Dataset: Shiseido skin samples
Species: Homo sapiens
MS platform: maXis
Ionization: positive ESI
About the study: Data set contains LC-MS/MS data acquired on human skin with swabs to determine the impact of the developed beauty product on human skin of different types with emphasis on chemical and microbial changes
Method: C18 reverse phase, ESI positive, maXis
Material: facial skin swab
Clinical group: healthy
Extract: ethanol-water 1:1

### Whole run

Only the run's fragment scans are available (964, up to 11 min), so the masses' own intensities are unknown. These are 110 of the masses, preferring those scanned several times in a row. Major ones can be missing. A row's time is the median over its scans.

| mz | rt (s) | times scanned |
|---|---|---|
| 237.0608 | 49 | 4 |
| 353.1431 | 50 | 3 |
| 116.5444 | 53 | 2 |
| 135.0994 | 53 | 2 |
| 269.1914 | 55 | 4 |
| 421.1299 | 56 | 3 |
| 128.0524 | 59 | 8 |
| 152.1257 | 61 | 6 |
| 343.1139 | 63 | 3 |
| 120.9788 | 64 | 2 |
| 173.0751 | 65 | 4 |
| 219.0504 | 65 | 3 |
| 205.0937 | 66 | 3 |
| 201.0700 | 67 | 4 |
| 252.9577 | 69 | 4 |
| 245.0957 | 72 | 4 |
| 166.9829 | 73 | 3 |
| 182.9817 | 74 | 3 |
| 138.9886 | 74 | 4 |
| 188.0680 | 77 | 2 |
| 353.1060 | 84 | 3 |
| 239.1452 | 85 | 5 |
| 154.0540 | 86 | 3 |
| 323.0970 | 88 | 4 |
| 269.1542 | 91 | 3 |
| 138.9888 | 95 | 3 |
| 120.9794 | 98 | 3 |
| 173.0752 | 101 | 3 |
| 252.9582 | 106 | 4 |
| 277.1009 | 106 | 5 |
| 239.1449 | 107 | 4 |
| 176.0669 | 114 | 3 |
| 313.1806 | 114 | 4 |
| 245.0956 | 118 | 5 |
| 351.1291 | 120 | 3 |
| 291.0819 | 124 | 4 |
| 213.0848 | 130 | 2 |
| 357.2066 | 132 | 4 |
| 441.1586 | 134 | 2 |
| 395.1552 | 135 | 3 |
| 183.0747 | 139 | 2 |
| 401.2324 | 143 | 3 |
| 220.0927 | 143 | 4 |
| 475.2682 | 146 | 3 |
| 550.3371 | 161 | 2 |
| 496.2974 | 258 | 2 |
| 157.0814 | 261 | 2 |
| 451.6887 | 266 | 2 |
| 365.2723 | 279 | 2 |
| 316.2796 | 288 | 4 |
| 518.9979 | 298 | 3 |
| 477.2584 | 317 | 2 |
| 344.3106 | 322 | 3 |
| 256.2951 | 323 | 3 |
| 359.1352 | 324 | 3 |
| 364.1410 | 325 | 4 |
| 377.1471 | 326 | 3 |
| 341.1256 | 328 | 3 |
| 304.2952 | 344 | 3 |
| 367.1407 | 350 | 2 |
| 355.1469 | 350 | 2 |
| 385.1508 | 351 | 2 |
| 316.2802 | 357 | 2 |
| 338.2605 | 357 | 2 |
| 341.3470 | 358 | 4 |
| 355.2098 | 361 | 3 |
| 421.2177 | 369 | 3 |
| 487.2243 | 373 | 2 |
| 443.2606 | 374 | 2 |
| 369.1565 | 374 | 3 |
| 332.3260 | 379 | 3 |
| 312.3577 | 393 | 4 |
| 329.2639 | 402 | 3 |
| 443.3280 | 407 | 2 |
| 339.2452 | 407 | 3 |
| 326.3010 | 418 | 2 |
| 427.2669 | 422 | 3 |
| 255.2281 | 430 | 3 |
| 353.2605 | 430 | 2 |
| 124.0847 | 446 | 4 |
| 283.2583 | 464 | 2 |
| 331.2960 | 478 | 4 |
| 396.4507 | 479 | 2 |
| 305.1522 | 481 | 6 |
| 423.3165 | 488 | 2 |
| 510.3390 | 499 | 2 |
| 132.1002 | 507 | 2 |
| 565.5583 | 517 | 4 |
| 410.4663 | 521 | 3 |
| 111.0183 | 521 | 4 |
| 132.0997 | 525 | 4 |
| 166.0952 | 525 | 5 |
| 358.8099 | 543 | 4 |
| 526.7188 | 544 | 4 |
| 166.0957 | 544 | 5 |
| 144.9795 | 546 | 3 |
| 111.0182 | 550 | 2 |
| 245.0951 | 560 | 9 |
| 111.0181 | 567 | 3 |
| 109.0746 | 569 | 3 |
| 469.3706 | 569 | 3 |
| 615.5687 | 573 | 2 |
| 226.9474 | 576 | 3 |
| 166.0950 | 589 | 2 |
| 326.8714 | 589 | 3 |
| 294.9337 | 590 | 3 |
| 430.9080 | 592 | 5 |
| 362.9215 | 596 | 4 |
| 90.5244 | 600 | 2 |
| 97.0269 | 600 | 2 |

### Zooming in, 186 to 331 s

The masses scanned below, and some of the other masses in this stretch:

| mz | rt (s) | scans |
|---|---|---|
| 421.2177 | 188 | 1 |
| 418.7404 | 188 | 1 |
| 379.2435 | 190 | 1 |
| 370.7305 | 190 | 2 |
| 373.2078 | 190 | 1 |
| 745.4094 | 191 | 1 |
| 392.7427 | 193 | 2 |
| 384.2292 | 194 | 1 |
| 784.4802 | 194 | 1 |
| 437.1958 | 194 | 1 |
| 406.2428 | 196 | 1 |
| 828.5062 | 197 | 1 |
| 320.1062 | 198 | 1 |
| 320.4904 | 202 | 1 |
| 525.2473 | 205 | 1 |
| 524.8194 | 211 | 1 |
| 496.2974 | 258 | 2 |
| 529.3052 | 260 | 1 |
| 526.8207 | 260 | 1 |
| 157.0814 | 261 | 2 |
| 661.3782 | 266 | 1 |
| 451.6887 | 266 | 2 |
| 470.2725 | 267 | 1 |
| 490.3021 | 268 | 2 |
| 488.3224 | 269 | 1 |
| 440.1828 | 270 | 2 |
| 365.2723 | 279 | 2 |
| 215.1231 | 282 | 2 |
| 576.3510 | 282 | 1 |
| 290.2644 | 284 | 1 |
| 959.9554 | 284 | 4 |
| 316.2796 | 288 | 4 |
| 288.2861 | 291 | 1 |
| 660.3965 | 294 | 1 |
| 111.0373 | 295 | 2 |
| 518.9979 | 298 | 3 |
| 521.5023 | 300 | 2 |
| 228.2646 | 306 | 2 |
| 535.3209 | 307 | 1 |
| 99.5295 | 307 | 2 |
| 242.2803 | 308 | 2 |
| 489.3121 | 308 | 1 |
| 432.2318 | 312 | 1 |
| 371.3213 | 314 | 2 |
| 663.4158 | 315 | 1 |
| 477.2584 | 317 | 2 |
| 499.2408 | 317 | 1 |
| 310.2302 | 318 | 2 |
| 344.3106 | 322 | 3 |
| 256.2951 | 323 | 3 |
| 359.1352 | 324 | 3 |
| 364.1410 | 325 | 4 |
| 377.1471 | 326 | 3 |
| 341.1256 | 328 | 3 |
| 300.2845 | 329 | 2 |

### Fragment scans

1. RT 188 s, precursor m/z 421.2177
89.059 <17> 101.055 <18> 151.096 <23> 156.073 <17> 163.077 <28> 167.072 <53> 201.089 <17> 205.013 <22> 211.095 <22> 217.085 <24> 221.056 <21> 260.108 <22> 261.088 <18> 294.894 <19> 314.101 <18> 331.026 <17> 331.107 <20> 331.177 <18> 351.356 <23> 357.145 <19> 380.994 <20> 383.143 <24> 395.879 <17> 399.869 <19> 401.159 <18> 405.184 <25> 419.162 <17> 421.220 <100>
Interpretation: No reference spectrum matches. Ranked ion formulas (unconfirmed): C18H33N2O9+, score 0.08. Small ions: 89.059 C4H9O2+. Possible markers: 89.059 (polyethylene glycol unit).

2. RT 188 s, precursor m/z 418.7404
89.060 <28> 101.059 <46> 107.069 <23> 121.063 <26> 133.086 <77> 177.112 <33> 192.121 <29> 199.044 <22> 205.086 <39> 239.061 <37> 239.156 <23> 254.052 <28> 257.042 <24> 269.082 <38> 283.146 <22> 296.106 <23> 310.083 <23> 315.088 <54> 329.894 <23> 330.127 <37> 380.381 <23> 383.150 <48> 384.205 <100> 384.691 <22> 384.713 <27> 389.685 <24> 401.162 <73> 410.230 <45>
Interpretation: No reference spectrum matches. Formula: undetermined. Small ions: 107.069 C4H11O3+, 89.060 C4H9O2+. Possible markers: 89.060 (polyethylene glycol unit).

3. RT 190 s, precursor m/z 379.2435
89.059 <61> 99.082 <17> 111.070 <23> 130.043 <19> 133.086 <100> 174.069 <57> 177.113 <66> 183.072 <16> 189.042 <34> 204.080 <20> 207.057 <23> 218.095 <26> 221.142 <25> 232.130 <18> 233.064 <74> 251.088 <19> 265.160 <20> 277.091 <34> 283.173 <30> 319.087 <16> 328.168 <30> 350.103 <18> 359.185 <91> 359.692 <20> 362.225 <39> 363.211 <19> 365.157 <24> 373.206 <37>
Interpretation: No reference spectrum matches. Formula: undetermined. Small ions: 99.082 C6H11O+, 89.059 C4H9O2+. Possible markers: 89.059 (polyethylene glycol unit).

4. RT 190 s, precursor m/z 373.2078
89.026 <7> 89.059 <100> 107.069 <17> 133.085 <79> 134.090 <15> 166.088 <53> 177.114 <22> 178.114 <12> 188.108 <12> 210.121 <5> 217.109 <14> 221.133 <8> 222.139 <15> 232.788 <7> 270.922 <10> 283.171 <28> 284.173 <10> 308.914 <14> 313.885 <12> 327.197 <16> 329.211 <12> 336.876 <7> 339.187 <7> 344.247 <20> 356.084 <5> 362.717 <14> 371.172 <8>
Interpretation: Ion formula probably C15H33O10+. A better scan would help confirm this.

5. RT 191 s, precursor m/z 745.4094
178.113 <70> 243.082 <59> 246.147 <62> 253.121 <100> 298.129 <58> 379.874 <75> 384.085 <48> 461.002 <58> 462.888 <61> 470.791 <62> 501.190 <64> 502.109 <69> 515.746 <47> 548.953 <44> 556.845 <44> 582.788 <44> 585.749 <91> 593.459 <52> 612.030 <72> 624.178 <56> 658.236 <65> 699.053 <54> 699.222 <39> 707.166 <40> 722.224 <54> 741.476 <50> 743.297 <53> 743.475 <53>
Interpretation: Ion formula probably C30H65O20+. This ion alone may not settle the call.

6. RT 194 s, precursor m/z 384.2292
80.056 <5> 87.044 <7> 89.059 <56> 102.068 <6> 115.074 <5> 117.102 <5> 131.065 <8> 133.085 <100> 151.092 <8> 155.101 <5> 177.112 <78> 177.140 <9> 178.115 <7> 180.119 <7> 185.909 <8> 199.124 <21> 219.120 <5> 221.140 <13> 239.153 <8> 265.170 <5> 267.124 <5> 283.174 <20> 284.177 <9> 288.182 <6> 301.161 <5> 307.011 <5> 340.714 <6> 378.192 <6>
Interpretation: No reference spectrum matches. Formula: undetermined. Small ions: 117.102 C5H13N2O+, 89.059 C4H9O2+, 87.044 C4H7O2+. Possible markers: 89.059 (polyethylene glycol unit).

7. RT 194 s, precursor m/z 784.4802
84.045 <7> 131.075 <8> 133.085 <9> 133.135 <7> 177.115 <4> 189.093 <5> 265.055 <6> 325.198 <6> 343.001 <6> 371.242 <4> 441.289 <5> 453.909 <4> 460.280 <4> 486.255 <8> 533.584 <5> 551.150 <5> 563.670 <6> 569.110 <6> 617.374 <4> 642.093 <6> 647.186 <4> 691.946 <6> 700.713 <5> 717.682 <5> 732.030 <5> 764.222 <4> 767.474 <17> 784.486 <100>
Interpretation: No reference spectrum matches. Formula: undetermined. Small ions: 133.135 C6H17N2O+, 84.045 C4H6NO+. Possible markers: 84.045 (glutamate or glutamine fragment).

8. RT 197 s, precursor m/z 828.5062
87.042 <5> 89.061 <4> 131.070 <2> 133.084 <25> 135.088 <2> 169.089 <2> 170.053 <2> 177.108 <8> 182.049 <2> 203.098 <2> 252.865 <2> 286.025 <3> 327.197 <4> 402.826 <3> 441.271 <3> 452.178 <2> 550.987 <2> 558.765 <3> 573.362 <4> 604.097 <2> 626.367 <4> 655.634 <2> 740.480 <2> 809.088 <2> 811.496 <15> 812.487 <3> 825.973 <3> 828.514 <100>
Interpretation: Ion formula probably C36H78NO19+. A better scan would help confirm this.

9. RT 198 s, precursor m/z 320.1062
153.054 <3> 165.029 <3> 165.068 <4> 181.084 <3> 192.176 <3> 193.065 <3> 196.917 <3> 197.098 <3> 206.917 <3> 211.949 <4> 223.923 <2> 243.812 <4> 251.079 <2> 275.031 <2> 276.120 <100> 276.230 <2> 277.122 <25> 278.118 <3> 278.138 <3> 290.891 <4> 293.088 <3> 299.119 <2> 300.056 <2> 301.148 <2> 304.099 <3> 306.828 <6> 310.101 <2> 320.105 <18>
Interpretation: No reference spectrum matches. Ranked ion formulas (unconfirmed): C15H18N3O3S+, score 0.24.

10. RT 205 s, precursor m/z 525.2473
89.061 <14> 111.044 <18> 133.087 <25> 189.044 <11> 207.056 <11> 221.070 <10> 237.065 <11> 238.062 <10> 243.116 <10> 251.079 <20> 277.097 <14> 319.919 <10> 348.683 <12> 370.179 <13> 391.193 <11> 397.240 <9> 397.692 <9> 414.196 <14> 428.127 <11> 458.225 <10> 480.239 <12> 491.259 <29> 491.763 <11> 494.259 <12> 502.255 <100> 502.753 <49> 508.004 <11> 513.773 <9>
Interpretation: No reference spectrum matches. Formula: undetermined. Neutral losses: H2S to 491.259. Small ions: 89.061 C4H9O2+.

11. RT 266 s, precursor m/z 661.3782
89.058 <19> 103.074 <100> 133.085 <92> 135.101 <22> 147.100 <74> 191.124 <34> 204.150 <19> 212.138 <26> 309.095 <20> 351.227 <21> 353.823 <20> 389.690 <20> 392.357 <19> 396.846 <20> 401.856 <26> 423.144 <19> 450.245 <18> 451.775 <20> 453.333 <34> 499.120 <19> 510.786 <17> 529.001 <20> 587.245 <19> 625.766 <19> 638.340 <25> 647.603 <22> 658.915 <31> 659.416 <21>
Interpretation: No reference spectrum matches. Formula: undetermined. Small ions: 135.101 C6H15O3+, 89.058 C4H9O2+. Possible markers: 89.058 (polyethylene glycol unit).

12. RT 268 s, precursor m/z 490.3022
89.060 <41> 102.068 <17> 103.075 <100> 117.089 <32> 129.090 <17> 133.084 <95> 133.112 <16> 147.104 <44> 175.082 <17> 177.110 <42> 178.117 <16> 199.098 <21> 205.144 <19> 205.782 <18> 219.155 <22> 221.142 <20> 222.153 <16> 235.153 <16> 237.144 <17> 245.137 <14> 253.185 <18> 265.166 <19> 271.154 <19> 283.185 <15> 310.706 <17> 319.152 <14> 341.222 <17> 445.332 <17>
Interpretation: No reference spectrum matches. Formula: undetermined. Small ions: 89.060 C4H9O2+. Possible markers: 89.060 (polyethylene glycol unit).

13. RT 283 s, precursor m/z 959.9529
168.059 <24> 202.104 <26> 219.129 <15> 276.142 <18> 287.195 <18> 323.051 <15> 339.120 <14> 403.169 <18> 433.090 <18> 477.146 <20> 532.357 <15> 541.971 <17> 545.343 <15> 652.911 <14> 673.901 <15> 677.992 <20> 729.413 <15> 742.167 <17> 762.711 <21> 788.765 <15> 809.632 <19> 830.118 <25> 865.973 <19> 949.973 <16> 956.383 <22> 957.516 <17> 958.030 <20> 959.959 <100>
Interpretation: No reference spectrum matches. Formula: undetermined.

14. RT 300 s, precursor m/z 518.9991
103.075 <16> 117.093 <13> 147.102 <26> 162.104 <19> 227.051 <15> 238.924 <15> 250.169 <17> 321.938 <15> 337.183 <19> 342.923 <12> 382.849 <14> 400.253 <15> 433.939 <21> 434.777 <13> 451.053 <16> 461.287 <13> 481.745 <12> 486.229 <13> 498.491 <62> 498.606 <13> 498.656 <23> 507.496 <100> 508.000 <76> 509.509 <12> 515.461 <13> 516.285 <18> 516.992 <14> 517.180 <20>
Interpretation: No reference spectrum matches. Formula: undetermined. Small ions: 117.093 C6H13O2+.

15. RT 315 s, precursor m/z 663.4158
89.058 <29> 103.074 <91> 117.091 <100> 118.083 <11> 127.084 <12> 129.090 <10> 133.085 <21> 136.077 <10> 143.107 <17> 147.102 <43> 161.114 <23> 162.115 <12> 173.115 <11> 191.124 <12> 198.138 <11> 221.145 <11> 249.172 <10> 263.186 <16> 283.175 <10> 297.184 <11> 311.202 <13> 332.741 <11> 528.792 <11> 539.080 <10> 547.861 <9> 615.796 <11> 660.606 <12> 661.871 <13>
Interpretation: Ion formula probably C30H63O15+. The call may need more than this one scan. Confidence 0.62.
Chance of each structure for C30H62O15 [M+H]+: 0.32 COCCOCCOCCOCCOCCOCCOCCOCCOCCOCCOCCOCCOCCOCCOC; 0.68 something else
Peak assignments: 103.074 = C5H11O2+; 117.091 = C6H13O2+; 129.090 = C7H13O2+; 133.085 = C6H13O3+; 143.107 = C8H15O2+; 147.102 = C7H15O3+; 173.115 = C9H17O3+; 249.172 = C12H25O5+; 263.186 = C13H27O5+; 283.175 = C12H27O7+; 297.184 = C20H25O2+; 311.202 = C21H27O2+

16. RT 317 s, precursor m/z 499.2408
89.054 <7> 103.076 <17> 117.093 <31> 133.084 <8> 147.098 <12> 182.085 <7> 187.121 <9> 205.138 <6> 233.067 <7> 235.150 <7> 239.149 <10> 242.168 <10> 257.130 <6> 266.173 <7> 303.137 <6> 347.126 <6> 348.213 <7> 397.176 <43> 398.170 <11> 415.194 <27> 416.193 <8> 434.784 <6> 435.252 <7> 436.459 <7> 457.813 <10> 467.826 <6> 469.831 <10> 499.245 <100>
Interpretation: Tentatively Dexamethasone valerate, CCCCC(=O)OC1(C(=O)CO)C(C)CC2C3CCC4=CC(=O)C=CC4(C)C3(F)C(O)CC21C or a related isomer (C27H37FO6, [M+Na]+). This ion alone may not settle the call. Confidence 0.65.
Peak assignments: 103.076 = C5H11O2+; 117.093 = C6H13O2+; 239.149 = C10H23O6+; 499.245 = C27H37FNaO6+ (precursor)

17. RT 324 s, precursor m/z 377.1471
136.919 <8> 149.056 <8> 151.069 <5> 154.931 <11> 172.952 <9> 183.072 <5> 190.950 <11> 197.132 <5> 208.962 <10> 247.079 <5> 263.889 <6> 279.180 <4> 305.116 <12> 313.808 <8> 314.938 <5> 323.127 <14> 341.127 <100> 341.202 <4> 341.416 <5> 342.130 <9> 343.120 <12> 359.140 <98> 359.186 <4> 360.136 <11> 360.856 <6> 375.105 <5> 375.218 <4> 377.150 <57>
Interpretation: Ion formula probably C22H21N2O4+. A better scan would help confirm this. Confidence 0.72.
Chance of each structure for C22H20N2O4 [M+H]+: 0.24 2,5-bis(4-methylanilino)terephthalic acid, Cc1ccc(Nc2cc(C(=O)O)c(Nc3ccc(C)cc3)cc2C(=O)O)cc1; 0.06 2,5-bis(2-methylanilino)terephthalic acid, Cc1ccccc1Nc1cc(C(=O)O)c(Nc2ccccc2C)cc1C(=O)O; 0.70 something else
Peak assignments: 149.056 = C4H9N2O4+; 197.132 = C15H17+; 305.116 = C20H17O3+ loss of C2H4N2O; 323.127 = C20H19O4+ loss of C2H2N2; 341.127 = C22H17N2O2+ loss of 2 H2O; 359.140 = C22H19N2O3+ loss of H2O; 377.150 = C22H21N2O4+ (precursor)

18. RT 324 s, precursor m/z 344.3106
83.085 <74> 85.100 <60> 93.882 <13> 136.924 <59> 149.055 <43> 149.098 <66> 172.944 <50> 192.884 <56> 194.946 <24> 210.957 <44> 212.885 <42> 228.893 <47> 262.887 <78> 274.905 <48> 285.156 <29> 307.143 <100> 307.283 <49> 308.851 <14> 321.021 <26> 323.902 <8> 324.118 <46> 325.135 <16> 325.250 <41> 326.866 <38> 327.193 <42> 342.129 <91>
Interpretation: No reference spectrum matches. Formula: undetermined. Small ions: 85.100 C6H13+, 83.085 C6H11+.

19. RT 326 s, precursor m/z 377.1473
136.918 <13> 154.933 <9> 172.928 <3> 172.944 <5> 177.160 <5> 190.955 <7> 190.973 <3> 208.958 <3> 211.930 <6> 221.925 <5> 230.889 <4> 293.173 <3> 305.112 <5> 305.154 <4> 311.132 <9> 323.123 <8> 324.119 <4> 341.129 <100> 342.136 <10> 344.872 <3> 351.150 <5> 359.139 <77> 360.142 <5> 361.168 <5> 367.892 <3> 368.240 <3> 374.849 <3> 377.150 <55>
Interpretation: Ion formula probably C22H21N2O4+. A better scan would help confirm this. Confidence 0.72.
Chance of each structure for C22H20N2O4 [M+H]+: 0.24 2,5-bis(4-methylanilino)terephthalic acid, Cc1ccc(Nc2cc(C(=O)O)c(Nc3ccc(C)cc3)cc2C(=O)O)cc1; 0.06 2,5-bis(2-methylanilino)terephthalic acid, Cc1ccccc1Nc1cc(C(=O)O)c(Nc2ccccc2C)cc1C(=O)O; 0.70 something else
Peak assignments: 305.154 = C21H21O2+ loss of CN2O2; 341.129 = C22H17N2O2+ loss of 2 H2O; 359.139 = C22H19N2O3+ loss of H2O; 377.150 = C22H21N2O4+ (precursor)

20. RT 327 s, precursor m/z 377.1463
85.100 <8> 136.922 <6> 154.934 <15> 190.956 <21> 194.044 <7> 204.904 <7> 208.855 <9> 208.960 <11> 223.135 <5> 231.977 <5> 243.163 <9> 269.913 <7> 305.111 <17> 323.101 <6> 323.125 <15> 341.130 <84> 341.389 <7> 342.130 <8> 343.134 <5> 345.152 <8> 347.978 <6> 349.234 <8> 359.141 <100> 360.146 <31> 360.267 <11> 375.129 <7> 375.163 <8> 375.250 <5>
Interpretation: Ion formula probably C22H21N2O4+. A better scan would help confirm this. Confidence 0.72.
Chance of each structure for C22H20N2O4 [M+H]+: 0.24 2,5-bis(4-methylanilino)terephthalic acid, Cc1ccc(Nc2cc(C(=O)O)c(Nc3ccc(C)cc3)cc2C(=O)O)cc1; 0.06 2,5-bis(2-methylanilino)terephthalic acid, Cc1ccccc1Nc1cc(C(=O)O)c(Nc2ccccc2C)cc1C(=O)O; 0.70 something else
Peak assignments: 85.100 = C6H13+; 194.044 = C9H8NO4+; 305.111 = C22H13N2+; 323.101 = C18H15N2O4+ loss of C4H6; 323.125 = C20H19O4+ loss of C2H2N2; 341.130 = C22H17N2O2+ loss of 2 H2O; 359.141 = C22H19N2O3+ loss of H2O

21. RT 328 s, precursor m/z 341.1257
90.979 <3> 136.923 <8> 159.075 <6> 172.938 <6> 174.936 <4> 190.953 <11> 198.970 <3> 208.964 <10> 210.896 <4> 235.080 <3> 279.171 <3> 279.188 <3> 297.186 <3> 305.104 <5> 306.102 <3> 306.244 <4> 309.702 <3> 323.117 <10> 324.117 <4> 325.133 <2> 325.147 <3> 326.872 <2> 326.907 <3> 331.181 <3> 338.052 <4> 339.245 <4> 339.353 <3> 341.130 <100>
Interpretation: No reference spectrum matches. Formula: undetermined. Neutral losses: H2O to 323.117, 2 H2O to 305.104.

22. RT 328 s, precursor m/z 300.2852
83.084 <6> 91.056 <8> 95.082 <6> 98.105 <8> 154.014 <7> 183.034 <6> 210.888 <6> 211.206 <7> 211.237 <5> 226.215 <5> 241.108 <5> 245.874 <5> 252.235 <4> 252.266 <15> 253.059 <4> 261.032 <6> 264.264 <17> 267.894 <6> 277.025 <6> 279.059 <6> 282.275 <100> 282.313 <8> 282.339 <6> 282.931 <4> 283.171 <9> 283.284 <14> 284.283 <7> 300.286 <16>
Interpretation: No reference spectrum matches. Formula: undetermined. Neutral losses: H2O to 282.275, 2 H2O to 264.264. Small ions: 83.084 C6H11+.

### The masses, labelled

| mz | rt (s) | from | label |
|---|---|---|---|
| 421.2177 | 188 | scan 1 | unlabelled |
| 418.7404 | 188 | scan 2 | unlabelled |
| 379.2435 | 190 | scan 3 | unlabelled |
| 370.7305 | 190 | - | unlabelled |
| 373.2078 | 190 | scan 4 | tentatively C15H33O10+ |
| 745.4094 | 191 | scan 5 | tentatively C30H65O20+ |
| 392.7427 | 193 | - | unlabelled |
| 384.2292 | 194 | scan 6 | unlabelled |
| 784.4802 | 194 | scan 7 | unlabelled |
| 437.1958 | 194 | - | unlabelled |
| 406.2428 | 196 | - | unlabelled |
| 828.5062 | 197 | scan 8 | tentatively C36H78NO19+ |
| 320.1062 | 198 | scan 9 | unlabelled |
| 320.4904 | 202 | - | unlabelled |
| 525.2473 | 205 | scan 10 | unlabelled |
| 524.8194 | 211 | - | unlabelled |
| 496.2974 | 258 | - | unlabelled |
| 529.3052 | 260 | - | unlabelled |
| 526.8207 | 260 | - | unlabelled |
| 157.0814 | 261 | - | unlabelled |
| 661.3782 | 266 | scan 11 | unlabelled |
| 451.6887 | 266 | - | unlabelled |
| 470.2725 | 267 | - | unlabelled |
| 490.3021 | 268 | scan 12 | unlabelled |
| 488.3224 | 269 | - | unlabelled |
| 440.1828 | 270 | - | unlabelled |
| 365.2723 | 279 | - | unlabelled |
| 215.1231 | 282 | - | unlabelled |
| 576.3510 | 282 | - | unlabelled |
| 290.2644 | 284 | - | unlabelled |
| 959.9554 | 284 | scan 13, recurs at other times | unlabelled (perhaps background, or a peak's tail) |
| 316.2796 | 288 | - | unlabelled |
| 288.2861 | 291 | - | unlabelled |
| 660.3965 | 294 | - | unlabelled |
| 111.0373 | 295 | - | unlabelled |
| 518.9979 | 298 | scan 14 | unlabelled |
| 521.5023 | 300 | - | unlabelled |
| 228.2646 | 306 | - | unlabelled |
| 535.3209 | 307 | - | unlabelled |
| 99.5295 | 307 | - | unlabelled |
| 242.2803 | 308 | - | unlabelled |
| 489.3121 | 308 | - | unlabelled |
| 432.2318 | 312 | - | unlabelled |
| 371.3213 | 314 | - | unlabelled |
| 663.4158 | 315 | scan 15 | tentatively C30H63O15+ |
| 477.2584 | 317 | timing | probably [M+H]+ of the molecule that gives 499.2408 (tentatively Dexamethasone valerate or an isomer) |
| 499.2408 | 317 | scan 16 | tentatively Dexamethasone valerate or an isomer, C27H37FO6 [M+Na]+ |
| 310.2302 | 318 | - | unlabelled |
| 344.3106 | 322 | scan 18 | unlabelled |
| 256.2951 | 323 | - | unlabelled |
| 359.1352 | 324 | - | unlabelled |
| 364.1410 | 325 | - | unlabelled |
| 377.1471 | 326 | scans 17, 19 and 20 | tentatively C22H21N2O4+ |
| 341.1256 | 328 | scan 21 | unlabelled |
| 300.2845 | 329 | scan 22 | unlabelled |

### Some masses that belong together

- At 317 s, 2 masses probably come from one molecule, tentatively Dexamethasone valerate or an isomer (C27H37FO6): 499.2408 [M+Na]+ and 477.2584 [M+H]+.